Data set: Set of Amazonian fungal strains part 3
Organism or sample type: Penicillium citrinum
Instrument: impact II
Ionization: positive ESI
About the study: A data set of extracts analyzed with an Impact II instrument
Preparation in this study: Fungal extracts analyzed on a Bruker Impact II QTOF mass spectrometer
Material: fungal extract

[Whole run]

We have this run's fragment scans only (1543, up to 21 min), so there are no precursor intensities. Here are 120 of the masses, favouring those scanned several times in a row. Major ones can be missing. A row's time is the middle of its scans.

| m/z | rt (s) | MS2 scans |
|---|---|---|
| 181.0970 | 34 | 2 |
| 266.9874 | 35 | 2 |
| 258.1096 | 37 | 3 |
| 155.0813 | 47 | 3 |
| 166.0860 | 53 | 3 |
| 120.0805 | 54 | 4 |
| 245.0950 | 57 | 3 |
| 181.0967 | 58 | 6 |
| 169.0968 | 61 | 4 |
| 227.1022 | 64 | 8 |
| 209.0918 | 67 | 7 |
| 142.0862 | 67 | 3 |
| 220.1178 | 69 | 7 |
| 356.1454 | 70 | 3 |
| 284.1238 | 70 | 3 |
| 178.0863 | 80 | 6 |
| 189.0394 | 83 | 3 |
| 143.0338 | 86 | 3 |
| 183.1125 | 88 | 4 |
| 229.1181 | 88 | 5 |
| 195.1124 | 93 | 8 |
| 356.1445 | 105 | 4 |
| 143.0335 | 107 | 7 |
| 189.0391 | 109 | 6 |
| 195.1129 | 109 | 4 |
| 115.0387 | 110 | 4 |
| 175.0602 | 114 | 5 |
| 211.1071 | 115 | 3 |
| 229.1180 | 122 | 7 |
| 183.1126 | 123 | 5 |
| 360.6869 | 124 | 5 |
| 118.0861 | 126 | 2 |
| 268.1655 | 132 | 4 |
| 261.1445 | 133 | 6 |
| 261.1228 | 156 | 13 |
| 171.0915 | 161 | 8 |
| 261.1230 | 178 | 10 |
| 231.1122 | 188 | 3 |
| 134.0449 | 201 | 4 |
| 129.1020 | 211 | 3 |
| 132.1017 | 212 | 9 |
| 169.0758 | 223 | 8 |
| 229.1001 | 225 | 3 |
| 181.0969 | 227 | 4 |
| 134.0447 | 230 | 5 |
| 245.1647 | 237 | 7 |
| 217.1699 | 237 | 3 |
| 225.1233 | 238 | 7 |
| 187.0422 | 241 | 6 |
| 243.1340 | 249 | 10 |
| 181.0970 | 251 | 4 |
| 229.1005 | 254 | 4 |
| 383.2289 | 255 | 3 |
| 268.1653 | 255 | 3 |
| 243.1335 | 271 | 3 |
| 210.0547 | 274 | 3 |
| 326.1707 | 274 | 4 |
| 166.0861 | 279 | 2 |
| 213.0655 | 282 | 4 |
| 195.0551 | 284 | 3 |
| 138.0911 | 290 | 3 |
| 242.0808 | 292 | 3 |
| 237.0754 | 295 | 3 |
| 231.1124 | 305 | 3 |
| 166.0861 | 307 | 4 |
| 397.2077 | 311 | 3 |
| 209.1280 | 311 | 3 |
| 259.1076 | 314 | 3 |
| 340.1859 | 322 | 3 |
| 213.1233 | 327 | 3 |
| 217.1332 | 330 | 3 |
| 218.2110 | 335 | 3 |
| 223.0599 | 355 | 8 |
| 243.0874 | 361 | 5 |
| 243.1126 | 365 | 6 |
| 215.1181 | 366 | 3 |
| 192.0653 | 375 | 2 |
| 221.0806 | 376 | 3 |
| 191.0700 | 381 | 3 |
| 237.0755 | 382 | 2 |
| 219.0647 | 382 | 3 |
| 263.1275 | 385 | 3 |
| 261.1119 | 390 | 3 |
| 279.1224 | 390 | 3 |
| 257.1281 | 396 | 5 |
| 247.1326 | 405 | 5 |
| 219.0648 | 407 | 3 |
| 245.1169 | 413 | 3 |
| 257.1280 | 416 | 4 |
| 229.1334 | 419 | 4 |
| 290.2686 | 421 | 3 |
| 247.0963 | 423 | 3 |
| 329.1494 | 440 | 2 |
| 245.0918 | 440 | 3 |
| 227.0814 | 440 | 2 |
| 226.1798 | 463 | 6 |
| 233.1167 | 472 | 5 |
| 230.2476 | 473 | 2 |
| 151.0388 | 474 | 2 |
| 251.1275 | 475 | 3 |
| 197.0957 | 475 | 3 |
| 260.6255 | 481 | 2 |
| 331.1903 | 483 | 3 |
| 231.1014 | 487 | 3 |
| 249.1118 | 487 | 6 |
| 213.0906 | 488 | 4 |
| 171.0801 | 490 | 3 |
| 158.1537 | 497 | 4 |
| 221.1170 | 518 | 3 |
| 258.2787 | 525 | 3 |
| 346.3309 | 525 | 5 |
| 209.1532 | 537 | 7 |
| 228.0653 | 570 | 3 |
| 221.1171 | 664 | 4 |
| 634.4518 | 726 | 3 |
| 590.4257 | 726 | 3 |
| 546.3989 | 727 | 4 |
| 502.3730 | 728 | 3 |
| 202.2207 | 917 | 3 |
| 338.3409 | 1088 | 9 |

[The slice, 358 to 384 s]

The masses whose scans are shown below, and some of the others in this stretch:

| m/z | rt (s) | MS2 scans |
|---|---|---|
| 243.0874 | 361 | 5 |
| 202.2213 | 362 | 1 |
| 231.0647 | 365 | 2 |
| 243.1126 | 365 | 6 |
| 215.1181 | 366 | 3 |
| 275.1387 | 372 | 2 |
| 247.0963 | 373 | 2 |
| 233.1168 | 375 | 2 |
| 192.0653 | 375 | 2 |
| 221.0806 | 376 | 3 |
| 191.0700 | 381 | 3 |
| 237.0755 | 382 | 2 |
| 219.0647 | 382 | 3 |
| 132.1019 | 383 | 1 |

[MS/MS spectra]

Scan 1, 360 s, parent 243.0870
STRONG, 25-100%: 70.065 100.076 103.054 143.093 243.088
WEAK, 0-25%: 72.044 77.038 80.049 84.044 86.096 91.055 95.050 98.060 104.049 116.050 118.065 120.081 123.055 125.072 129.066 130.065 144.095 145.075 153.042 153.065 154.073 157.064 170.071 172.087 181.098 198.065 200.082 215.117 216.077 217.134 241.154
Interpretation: Assigned product ions: 172.087 C10H10N3+, 118.065 C8H8N+, 116.050 C8H6N+, 104.049 C7H6N+, 103.054 C8H7+, 91.055 C7H7+. Composition C12H11N4O2+; not identified further.

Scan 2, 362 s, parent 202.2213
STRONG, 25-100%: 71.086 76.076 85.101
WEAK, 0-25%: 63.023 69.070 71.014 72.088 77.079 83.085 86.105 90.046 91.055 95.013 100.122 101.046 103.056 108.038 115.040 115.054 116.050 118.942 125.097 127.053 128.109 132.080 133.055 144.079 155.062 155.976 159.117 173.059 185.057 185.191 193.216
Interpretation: No confident match or formula.

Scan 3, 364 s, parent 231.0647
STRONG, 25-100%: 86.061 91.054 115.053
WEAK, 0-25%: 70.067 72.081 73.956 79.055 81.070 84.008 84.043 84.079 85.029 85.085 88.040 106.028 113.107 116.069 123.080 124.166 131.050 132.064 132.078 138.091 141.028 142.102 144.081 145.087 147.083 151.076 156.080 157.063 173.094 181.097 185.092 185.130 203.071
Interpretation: Losses from the precursor: CO to 203.071. Fragments with one fitting formula: 91.054 C7H7+, 88.040 C3H6NO2+, 86.061 C4H8NO+, 85.029 C4H5O2+, 72.081 C4H10N+. Commonly read as 91.054 (benzyl or tropylium), though other structures fit.

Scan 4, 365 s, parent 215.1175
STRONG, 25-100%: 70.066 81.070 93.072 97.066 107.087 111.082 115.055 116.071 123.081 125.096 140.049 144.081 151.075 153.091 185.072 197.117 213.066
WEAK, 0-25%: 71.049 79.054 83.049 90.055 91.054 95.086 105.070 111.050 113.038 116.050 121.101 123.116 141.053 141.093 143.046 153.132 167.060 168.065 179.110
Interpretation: Best ion formula, uncertain: C13H15N2O+. A better scan would help confirm this.

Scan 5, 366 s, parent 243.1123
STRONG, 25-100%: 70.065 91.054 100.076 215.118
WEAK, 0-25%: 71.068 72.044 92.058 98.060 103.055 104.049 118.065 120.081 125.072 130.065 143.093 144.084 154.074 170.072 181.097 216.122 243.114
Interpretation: Assigned ions: 215.118 C13H15N2O+, 91.054 C7H7+. [M+H]+ of C14H14N2O2; best candidate, uncertain: O=C1NC(=Cc2ccccc2)C(=O)N2CCCC12. Confidence 0.63.
Ranked candidates for C14H14N2O2 [M+H]+: O=C1NC(=Cc2ccccc2)C(=O)N2CCCC12: 0.63; none of these: 0.37

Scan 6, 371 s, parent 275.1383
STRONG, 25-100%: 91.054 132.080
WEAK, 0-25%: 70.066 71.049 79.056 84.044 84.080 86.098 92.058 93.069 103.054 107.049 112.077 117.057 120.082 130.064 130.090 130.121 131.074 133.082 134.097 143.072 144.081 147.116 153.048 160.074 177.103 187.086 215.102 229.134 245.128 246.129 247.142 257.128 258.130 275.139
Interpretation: C15H19N2O3+; most likely C15H18N2O3 as [M+H]+. No structure assigned. Confidence 0.89.
Ranked candidates for C15H18N2O3 [M+H]+: Pinodiketopiperazine A, CN1C(=O)C(CCCO)NC(=O)C1=Cc1ccccc1: 0.35; none of these: 0.65

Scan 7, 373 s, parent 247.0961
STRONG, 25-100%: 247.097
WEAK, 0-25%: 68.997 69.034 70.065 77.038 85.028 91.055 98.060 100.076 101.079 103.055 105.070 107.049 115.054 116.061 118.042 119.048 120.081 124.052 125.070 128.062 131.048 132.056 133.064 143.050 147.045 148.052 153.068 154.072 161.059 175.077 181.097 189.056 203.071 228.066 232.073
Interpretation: Losses from the precursor: C5H8O4 to 115.054. Fragments with one fitting formula: 115.054 C9H7+, 103.055 C8H7+, 91.055 C7H7+, 85.028 C4H5O2+, 70.065 C4H8N+. Commonly read as 91.055 (benzyl or tropylium), 70.065 (proline immonium), though other structures fit.

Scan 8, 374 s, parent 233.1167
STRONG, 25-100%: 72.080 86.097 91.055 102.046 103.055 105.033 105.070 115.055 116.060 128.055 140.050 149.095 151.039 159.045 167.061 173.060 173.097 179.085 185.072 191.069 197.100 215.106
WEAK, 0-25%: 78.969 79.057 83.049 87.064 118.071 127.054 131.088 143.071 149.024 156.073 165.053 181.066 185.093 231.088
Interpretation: Losses from the precursor: H2O to 215.106, 3 H2O to 179.085, C2H4O2 to 173.097. Fragments with one fitting formula: 115.055 C9H7+, 105.070 C8H9+, 103.055 C8H7+, 91.055 C7H7+, 86.097 C5H12N+. Commonly read as 91.055 (benzyl or tropylium), 86.097 (leucine or isoleucine immonium), though other structures fit.

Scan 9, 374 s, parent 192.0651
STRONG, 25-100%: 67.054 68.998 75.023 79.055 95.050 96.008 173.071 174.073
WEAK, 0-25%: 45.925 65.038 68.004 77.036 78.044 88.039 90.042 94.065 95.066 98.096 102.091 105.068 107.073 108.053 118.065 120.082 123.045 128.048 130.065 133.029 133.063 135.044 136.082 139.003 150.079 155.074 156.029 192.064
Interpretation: Fragment formulas: 96.008 C4H2NO2+, 95.050 C6H7O+, 67.054 C5H7+. C10H10NO3+; most likely C10H9NO3 as [M+H]+. No structure assigned. Confidence 0.72.

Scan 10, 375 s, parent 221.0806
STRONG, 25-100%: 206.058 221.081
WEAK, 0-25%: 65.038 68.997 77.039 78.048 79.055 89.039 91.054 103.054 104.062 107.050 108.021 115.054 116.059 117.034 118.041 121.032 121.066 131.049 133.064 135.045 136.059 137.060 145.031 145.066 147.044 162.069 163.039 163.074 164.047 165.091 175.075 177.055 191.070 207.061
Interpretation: Fragments: 163.039 C9H7O3+, 135.045 C8H7O2+. C12H13O4+; most likely C12H12O4 as [M+H]+. No structure assigned. Confidence 0.92.

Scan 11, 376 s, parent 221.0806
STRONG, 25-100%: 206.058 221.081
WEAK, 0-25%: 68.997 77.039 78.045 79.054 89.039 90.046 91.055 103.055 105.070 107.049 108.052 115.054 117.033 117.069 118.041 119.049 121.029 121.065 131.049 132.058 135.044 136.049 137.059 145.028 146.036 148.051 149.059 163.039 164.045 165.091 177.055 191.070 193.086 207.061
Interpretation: C12H13O4+; most likely C12H12O4 as [M+H]+. No structure assigned. Confidence 0.94.

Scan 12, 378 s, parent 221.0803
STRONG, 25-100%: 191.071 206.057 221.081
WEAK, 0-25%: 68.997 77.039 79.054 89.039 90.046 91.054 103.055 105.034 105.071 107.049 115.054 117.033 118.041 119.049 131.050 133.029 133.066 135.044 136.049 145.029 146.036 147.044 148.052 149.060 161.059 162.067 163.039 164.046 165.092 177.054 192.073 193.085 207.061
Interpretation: Fragment formulas: 191.071 C11H11O3+, 163.039 C9H7O3+, 135.044 C8H7O2+, 107.049 C7H7O+. C12H13O4+; most likely C12H12O4 as [M+H]+. No structure assigned. Confidence 0.94.

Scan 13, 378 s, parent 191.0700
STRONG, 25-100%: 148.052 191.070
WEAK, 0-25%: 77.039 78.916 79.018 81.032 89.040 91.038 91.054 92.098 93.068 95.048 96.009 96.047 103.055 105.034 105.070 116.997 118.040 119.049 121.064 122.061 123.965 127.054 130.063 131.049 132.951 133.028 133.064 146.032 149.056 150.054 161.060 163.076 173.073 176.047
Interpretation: Assigned product ions: 105.070 C8H9+, 95.048 C6H7O+, 91.054 C7H7+, 77.039 C6H5+. Composition C11H11O3+; not identified further. Confidence 1.00.

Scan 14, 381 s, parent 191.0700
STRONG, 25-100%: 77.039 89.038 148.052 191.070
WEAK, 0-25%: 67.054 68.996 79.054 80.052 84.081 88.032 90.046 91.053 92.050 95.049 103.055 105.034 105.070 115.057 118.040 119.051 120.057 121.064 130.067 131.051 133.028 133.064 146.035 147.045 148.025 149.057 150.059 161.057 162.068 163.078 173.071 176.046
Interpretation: Assigned product ions: 147.045 C9H7O2+, 133.028 C8H5O2+, 105.034 C7H5O+, 91.053 C7H7+, 89.038 C7H5+, 77.039 C6H5+. Composition C11H11O3+; not identified further. Confidence 1.00.

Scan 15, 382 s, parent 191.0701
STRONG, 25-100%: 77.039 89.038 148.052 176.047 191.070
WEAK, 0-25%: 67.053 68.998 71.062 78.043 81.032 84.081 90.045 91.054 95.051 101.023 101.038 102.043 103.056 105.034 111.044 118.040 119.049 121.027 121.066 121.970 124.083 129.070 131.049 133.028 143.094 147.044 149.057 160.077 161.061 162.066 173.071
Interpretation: Peaks explained: 89.038 C7H5+, 77.039 C6H5+. The ion is best explained as C11H11O3+.

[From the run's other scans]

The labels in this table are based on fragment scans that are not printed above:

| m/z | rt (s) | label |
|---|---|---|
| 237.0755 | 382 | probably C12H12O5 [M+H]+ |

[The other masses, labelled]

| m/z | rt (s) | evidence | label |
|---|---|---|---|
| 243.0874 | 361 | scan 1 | probably C12H11N4O2+ |
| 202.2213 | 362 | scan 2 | not assigned |
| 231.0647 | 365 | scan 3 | not assigned |
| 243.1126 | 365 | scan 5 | tentatively O=C1NC(=Cc2ccccc2)C(=O)N2CCCC12, C14H14N2O2 [M+H]+ |
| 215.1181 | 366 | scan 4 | tentatively C13H15N2O+ |
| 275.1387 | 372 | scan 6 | probably C15H18N2O3 [M+H]+ |
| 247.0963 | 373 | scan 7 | not assigned |
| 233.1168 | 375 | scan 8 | not assigned |
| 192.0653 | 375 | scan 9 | probably C10H9NO3 [M+H]+ |
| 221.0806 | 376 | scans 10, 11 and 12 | probably C12H12O4 [M+H]+ |
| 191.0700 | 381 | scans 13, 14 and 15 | C11H11O3+ |
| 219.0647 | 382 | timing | probably [M+H-H2O]+ of the molecule that gives 237.0755 (C12H12O5) |
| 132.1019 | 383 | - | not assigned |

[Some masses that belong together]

- At 382 s, 2 masses probably come from one molecule, C12H12O5: 237.0755 [M+H]+ and 219.0647 [M+H-H2O]+.